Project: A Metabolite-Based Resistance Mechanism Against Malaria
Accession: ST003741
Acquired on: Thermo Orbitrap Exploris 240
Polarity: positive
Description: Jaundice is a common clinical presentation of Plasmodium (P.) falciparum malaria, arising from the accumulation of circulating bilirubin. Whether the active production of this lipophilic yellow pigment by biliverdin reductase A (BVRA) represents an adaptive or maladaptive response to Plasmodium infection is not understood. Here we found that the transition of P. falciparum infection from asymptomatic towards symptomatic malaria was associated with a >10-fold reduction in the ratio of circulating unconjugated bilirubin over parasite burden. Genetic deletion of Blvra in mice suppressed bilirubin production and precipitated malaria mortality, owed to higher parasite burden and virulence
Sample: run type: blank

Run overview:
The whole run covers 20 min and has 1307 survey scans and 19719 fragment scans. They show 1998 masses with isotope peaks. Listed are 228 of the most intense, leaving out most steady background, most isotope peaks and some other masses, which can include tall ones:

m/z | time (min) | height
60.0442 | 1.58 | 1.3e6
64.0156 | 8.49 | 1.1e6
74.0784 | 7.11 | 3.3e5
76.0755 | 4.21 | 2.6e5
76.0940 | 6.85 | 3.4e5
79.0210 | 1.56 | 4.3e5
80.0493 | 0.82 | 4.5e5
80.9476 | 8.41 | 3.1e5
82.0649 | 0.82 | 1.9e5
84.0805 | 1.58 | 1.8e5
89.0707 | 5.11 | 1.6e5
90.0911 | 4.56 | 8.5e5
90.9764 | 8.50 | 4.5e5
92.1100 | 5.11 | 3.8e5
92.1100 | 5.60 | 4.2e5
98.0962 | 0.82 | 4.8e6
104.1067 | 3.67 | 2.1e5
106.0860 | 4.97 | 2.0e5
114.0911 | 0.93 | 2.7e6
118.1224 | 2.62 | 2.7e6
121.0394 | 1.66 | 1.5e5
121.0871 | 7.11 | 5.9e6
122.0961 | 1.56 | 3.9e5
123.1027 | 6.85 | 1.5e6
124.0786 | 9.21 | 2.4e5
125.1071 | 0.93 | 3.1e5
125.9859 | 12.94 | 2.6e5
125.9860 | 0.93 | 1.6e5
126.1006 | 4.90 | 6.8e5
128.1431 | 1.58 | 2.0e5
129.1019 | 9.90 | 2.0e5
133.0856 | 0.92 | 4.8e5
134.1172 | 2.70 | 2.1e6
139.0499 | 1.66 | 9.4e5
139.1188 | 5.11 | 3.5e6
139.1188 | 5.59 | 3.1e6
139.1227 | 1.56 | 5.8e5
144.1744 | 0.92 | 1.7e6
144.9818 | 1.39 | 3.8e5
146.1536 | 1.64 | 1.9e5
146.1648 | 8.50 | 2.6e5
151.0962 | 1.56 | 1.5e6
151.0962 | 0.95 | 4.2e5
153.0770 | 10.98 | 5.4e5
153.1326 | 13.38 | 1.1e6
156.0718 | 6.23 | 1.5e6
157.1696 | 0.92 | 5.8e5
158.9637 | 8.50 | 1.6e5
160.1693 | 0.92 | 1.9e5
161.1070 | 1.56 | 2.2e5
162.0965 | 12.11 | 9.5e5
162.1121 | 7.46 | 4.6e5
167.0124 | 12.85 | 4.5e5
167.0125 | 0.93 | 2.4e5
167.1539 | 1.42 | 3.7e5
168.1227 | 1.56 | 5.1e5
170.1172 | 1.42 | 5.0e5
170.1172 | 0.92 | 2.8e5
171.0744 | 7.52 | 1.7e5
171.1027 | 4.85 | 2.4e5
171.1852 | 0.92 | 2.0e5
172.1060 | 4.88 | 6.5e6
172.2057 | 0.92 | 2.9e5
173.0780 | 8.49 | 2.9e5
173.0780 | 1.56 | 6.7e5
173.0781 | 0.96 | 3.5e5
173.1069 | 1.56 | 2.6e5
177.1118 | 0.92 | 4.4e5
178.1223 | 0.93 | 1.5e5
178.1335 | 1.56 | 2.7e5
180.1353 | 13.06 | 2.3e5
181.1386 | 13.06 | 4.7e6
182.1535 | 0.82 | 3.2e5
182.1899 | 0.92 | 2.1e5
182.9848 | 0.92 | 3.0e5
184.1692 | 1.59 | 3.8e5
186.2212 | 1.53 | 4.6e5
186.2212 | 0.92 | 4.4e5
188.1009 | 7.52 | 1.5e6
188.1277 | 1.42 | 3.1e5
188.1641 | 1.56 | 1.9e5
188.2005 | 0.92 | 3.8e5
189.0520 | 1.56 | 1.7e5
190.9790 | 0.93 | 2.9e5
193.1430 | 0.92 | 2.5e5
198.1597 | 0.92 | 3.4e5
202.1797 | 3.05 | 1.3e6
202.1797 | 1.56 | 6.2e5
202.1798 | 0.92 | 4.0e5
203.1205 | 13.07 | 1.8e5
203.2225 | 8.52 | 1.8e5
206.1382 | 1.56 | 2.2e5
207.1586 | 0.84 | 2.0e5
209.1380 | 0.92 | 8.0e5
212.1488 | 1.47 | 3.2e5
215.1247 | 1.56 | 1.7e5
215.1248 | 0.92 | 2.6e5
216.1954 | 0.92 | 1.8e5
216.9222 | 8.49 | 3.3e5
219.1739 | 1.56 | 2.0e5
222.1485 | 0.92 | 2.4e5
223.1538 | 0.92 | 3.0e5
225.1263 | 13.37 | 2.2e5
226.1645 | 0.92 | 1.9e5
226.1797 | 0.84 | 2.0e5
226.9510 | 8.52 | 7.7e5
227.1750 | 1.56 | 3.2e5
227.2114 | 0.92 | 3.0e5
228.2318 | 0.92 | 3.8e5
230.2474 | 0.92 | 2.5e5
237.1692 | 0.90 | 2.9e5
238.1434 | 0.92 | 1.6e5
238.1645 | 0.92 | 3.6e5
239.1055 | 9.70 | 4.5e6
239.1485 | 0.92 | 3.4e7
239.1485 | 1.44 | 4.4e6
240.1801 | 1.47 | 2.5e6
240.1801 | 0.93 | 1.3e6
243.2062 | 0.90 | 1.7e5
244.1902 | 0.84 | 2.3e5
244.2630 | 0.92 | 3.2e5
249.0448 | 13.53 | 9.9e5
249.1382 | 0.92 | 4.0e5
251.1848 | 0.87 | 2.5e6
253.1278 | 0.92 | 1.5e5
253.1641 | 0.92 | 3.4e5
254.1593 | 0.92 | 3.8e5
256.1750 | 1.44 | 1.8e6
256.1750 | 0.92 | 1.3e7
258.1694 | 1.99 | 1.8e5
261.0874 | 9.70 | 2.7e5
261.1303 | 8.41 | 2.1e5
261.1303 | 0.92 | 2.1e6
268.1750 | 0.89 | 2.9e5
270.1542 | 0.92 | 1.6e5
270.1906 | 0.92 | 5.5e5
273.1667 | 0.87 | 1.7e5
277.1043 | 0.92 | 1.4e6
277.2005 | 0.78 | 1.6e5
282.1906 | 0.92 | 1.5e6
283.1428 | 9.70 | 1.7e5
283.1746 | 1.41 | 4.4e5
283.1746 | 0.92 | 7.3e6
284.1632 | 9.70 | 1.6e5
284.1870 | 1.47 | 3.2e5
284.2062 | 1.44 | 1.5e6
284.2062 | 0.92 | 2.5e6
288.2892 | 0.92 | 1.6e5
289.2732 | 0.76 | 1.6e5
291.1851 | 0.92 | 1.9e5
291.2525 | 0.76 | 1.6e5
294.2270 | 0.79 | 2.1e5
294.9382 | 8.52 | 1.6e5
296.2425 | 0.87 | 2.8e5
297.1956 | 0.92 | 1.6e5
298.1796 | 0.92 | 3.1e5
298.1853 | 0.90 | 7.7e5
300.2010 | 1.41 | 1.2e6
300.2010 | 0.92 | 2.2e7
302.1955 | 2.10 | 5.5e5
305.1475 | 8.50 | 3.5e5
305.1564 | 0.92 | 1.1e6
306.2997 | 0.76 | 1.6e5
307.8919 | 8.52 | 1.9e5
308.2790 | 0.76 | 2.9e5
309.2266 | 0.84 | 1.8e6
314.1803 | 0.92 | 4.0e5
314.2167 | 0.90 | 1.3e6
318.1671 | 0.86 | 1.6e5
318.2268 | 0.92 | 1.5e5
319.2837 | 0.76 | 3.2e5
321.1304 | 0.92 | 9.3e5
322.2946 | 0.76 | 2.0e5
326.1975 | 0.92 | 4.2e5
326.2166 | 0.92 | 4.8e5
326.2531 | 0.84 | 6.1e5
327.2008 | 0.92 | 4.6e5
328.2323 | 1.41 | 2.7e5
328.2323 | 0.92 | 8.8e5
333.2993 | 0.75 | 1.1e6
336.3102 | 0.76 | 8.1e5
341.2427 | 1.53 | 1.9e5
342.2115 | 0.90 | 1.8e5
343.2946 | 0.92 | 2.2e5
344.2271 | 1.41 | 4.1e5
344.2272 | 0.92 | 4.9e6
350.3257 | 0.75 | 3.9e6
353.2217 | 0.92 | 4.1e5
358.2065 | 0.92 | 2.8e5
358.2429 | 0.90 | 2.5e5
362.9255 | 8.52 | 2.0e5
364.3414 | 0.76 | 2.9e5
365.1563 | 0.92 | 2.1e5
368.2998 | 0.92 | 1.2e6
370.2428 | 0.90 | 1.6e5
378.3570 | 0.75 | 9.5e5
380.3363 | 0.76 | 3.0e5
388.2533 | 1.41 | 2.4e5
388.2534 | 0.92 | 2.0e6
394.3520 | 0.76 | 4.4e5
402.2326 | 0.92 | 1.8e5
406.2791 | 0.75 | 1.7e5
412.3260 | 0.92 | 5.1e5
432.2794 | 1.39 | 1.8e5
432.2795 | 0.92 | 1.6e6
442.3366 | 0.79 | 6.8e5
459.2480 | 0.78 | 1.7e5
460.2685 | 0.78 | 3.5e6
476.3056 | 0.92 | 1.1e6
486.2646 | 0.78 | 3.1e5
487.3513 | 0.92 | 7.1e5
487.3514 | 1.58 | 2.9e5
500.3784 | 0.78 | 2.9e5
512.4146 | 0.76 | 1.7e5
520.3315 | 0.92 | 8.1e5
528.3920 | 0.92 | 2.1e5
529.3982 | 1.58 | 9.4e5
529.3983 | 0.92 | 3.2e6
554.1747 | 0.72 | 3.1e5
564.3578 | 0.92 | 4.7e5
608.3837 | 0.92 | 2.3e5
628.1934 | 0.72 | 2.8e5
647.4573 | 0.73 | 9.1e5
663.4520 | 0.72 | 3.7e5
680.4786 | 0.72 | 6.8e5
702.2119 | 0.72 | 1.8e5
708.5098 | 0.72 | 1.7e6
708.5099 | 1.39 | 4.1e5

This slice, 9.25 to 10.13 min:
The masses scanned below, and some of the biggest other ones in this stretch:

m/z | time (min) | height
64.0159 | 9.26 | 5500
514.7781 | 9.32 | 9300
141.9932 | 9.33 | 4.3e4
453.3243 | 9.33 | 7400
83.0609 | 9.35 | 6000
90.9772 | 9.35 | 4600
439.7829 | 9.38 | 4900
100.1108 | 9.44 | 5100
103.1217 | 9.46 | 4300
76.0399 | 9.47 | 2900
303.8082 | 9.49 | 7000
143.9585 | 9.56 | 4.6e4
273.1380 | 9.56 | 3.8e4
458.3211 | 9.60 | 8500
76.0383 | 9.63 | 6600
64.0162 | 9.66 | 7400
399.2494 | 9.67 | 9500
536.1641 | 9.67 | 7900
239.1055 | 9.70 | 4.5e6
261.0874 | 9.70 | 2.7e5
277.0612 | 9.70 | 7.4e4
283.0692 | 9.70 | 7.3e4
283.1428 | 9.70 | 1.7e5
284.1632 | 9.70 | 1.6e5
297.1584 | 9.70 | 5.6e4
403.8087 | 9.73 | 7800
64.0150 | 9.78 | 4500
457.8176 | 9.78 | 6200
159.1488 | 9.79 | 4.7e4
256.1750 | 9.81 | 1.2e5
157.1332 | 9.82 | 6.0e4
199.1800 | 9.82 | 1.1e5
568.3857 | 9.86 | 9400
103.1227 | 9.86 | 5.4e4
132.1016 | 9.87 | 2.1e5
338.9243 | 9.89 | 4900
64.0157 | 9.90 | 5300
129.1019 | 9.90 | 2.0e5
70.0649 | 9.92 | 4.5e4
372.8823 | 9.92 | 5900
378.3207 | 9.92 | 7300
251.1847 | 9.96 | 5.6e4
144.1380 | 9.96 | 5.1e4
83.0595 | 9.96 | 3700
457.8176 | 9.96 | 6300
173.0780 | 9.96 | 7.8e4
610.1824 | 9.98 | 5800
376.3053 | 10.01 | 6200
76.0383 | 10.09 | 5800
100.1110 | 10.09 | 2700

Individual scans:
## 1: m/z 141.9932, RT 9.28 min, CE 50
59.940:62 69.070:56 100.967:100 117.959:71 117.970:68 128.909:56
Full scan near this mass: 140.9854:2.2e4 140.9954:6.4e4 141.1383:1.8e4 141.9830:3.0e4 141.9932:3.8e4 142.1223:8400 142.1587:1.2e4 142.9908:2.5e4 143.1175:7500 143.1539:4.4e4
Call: Reads as inorganic or metal-containing ion. (p = 0.65) The spectrum may be mixed.

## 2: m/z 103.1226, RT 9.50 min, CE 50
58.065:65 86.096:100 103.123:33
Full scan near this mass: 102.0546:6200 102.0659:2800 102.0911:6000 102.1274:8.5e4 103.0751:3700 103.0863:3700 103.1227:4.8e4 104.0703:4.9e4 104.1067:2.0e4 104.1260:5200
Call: C5H15N2+; most likely C5H14N2 as [M+H]+. No structure assigned. (p = 0.99). Likely class: Organonitrogen compounds.
Chance of each structure for C5H14N2 [M+H]+: Dimethylaminopropylamine, CN(C)CCCN, p=0.33 | N'-ethylpropane-1,3-diamine, CCNCCCN, p=0.04 | none of these, p=0.63
Assigned peaks: 103.123 C5H15N2+ (precursor) | 86.096 C5H12N+ (NH3 lost) | 58.065 C3H8N+ (C2H7N lost)

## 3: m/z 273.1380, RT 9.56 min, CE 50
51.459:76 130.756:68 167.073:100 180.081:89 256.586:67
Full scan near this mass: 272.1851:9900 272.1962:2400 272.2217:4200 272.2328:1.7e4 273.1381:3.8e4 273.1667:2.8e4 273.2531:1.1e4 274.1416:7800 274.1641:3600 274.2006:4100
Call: Ion formula probably C19H17N2+. The spectrum may be mixed.

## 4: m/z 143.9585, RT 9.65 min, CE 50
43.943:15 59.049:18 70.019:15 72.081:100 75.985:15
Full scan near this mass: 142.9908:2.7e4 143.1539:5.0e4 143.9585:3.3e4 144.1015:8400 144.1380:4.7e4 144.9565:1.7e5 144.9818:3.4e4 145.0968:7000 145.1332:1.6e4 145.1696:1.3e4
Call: Formula: undetermined. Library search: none. The spectrum may be mixed.

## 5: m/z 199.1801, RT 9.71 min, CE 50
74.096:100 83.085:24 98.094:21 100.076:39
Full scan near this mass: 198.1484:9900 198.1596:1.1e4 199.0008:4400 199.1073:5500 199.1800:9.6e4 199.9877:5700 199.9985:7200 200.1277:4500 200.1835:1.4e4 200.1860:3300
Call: C11H23N2O+; most likely C11H22N2O as [M+H]+. No structure assigned. (p = 0.94). Likely class: Organic carbonic acids and derivatives.
Chance of each structure for C11H22N2O [M+H]+: 3-cyclohexyl-1,1-diethylurea, CCN(CC)C(=O)NC1CCCCC1, p=0.20 | none of these, p=0.80
Assigned peaks: 100.076 C5H10NO+ (C6H13N lost) | 83.085 C6H11+ | 74.096 C4H12N+

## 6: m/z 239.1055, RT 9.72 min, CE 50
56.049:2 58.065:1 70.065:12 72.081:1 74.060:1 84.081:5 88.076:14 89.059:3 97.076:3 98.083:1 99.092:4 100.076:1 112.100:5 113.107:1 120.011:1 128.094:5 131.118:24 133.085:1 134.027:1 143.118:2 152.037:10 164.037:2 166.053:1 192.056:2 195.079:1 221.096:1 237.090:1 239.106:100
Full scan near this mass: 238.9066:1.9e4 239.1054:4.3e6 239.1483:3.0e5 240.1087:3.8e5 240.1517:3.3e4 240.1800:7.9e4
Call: [M+H]+ of 4-(2-Hydroxyethyl)-1-piperazineethanesulfonic acid (C8H18N2O4S); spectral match. O=S(=O)([O-])CCN1CC[NH+](CCO)CC1. Belongs to Organoheterocyclic compounds > Diazinanes.
Assigned peaks: 239.106 C8H19N2O4S+ (precursor) | 221.096 C8H17N2O3S+ (H2O lost) | 195.079 C6H15N2O3S+ (C2H4O lost) | 164.037 C5H10NO3S+ (C3H9NO lost) | 152.037 C4H10NO3S+ (C4H9NO lost) | 143.118 C7H15N2O+ (CH4O3S lost) | 131.118 C6H15N2O+ | 100.076 C5H10NO+ | 99.092 C5H11N2+ | 97.076 C5H9N2+ | 88.076 C4H10NO+ | 84.081 C5H10N+ | 70.065 C4H8N+ | 58.065 C3H8N+

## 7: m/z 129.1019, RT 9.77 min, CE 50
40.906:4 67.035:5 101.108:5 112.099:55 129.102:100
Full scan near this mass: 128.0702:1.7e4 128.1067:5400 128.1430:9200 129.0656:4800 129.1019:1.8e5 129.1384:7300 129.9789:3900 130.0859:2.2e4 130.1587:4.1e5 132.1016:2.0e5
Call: Ion formula C6H13N2O+; adduct and structure open. (p = 0.96).
Assigned peaks: 129.102 C6H13N2O+ (precursor) | 101.108 C5H13N2+ (CO lost)

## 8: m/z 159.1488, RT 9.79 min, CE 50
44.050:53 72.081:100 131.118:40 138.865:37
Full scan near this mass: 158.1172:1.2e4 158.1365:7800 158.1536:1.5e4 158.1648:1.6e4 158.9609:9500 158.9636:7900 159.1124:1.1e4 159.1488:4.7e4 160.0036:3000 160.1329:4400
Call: Ion formula C8H19N2O+; adduct and structure open. (p = 0.99).
Assigned peaks: 131.118 C6H15N2O+ (C2H4 lost) | 72.081 C4H10N+ (C4H9NO lost) | 44.050 C2H6N+

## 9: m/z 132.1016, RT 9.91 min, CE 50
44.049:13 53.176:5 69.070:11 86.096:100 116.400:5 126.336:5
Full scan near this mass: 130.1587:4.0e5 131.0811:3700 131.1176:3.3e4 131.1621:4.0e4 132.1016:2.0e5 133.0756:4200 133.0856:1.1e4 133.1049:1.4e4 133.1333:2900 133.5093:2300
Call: [M+H]+ of C6H13NO2; probably Leucine, CC(C)CC(N)C(=O)O or a near isomer. (p = 0.82). Likely class: Carboxylic acids and derivatives.
Assigned peaks: 86.096 C5H12N+ (CH2O2 lost) | 69.070 C5H9+ (CH5NO2 lost) | 44.049 C2H6N+ (C4H8O2 lost)

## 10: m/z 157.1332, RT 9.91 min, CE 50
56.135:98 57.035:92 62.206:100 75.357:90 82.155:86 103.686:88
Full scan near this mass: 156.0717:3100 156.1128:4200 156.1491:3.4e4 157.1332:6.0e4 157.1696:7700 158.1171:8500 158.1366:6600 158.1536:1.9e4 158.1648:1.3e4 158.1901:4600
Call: Ion formula C8H17N2O+; adduct and structure open. This scan alone may not settle the call. Some main peaks are unassigned, so the spectrum may be mixed.

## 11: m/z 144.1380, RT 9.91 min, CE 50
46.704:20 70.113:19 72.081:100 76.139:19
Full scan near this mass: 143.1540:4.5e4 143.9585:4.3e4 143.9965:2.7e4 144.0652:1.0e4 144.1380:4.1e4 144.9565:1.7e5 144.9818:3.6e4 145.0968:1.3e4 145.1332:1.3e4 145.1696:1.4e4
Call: Ion formula C8H18NO+; adduct and structure open. This scan alone may not settle the call. (p = 0.98) The spectrum may be mixed.
Assigned peaks: 72.081 C4H10N+ (C4H8O lost)

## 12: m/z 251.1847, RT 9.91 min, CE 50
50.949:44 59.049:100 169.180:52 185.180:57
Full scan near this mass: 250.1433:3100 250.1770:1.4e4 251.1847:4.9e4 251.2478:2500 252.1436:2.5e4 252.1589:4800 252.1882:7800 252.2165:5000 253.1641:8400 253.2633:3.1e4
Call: Ion formula probably C12H27O5+. This scan alone may not settle the call.

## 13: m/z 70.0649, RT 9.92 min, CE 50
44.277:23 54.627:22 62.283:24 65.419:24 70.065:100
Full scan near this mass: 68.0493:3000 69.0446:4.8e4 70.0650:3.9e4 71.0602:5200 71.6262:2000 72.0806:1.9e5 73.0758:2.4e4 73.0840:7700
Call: Ion formula probably C4H8N+. Possibly formed in the source.

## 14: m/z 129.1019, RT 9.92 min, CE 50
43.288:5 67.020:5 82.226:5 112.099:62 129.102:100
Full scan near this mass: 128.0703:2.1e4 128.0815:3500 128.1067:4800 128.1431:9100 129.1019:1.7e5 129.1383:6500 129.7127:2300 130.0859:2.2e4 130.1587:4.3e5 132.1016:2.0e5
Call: Ion formula C6H13N2O+; adduct and structure open. This scan alone may not settle the call. (p = 0.98).
Chance of each structure for C6H12N2O [M+H]+: CCC1=NCCCN1O, p=0.06 | 1-ethyl-3-hydroxy-2-methyl-2H-imidazole, CCN1C=CN(O)C1C, p=0.05 | 1-oxido-4-aza-1-azoniabicyclo[2.2.2]octane, [O-][N+]12CCN(CC1)CC2, p=0.05 | CCN1CCCC1=NO (in silico), p=0.04 | none of these, p=0.80

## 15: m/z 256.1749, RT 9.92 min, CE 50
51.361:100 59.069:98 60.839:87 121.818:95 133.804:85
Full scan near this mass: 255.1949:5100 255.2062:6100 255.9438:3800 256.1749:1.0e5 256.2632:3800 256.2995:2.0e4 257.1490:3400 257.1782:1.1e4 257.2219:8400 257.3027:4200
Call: Ion formula probably C10H26NO6+. This ion alone may not settle the call. Some main peaks are unassigned, so the spectrum may be mixed.

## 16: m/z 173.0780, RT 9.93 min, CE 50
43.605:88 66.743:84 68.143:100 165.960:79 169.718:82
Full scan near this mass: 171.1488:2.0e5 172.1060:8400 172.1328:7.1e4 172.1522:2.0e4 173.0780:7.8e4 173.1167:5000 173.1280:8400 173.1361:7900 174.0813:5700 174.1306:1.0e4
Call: Ion formula probably C6H14NaO4+. This ion alone may not settle the call. Some main peaks are unassigned, so the spectrum may be mixed.

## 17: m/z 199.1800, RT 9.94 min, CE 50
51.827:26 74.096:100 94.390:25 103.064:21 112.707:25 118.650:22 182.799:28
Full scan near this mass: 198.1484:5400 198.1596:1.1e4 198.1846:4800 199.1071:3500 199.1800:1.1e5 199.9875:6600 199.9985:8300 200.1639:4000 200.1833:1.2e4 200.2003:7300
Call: Ion formula probably C11H23N2O+. Some main peaks are unassigned, so the spectrum may be mixed.

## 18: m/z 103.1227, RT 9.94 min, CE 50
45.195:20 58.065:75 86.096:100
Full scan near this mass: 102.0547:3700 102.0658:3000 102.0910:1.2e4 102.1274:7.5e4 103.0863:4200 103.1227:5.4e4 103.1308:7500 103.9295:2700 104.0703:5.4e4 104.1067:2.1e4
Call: C5H15N2+; most likely C5H14N2 as [M+H]+. No structure assigned. (p = 0.99). Likely class: Organonitrogen compounds.
Chance of each structure for C5H14N2 [M+H]+: Dimethylaminopropylamine, CN(C)CCCN, p=0.33 | N'-ethylpropane-1,3-diamine, CCNCCCN, p=0.04 | none of these, p=0.63
Assigned peaks: 86.096 C5H12N+ (NH3 lost) | 58.065 C3H8N+ (C2H7N lost)

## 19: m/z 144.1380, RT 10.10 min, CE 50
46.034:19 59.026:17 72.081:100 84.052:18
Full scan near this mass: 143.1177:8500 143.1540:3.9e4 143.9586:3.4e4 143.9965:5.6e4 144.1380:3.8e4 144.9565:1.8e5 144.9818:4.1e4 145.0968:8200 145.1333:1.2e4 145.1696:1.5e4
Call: Ion formula C8H18NO+; adduct and structure open. (p = 0.99).
Assigned peaks: 72.081 C4H10N+ (C4H8O lost)

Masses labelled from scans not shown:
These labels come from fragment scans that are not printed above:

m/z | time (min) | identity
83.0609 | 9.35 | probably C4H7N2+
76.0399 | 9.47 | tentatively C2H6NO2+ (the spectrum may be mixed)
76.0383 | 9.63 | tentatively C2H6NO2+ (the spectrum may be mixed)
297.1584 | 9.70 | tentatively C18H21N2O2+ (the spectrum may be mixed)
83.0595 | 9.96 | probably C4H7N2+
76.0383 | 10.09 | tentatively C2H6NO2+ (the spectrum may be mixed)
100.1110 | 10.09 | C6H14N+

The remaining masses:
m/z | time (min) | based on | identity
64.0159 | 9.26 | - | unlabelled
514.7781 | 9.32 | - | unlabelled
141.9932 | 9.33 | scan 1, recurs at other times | probably an inorganic or metal-containing ion (perhaps background, or a peak's tail)
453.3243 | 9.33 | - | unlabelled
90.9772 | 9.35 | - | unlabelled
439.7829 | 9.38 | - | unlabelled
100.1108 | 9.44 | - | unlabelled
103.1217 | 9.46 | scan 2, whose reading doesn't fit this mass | unlabelled
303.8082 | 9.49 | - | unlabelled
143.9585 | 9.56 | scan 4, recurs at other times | unlabelled (perhaps background, or a peak's tail)
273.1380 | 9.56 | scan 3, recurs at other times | tentatively C19H17N2+ (the spectrum may be mixed) (perhaps background, or a peak's tail)
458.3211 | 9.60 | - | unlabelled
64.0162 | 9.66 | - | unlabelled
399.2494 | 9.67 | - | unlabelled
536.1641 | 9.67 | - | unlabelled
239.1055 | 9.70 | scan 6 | putatively 4-(2-Hydroxyethyl)-1-piperazineethanesulfonic acid, C8H18N2O4S [M+H]+, usually a lab contaminant
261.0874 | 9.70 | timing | probably [M+Na]+ of the molecule that gives 239.1055 (C8H18N2O4S), usually a lab contaminant
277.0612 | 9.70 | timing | probably [M+K]+ of the molecule that gives 239.1055 (C8H18N2O4S), usually a lab contaminant
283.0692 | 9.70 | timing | probably [M+2Na-H]+ of the molecule that gives 239.1055 (C8H18N2O4S), usually a lab contaminant
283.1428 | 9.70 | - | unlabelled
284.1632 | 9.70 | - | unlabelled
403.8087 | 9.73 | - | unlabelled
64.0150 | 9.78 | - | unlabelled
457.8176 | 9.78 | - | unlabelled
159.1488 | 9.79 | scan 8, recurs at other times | C8H19N2O+ (perhaps background, or a peak's tail)
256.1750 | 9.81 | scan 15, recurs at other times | tentatively C10H26NO6+ (the spectrum may be mixed) (perhaps background, or a peak's tail)
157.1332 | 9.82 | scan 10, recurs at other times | probably C8H17N2O+ (the spectrum may be mixed) (perhaps background, or a peak's tail)
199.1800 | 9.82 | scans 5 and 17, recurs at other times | probably C11H22N2O [M+H]+ (perhaps background, or a peak's tail)
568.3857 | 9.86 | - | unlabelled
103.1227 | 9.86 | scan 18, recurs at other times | probably C5H14N2 [M+H]+ (perhaps background, or a peak's tail)
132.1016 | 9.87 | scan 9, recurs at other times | likely Leucine or an isomer, C6H13NO2 [M+H]+ (perhaps background, or a peak's tail)
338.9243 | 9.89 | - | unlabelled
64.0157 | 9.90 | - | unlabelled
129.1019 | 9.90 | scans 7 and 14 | C6H13N2O+
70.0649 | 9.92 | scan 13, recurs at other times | tentatively C4H8N+ (perhaps background, or a peak's tail)
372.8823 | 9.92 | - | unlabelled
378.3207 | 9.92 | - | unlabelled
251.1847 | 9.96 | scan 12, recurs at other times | tentatively C12H27O5+ (perhaps background, or a peak's tail)
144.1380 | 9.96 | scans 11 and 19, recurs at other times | probably C8H18NO+ (the spectrum may be mixed) (perhaps background, or a peak's tail)
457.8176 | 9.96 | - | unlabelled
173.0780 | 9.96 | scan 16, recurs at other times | tentatively C6H14NaO4+ (the spectrum may be mixed) (perhaps background, or a peak's tail)
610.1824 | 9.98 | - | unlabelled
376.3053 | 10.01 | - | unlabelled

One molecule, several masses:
- At 9.70 min, 4 masses probably come from one molecule, putatively 4-(2-Hydroxyethyl)-1-piperazineethanesulfonic acid (C8H18N2O4S), usually a lab contaminant: 239.1055 [M+H]+, 261.0874 [M+Na]+, 277.0612 [M+K]+ and 283.0692 [M+2Na-H]+.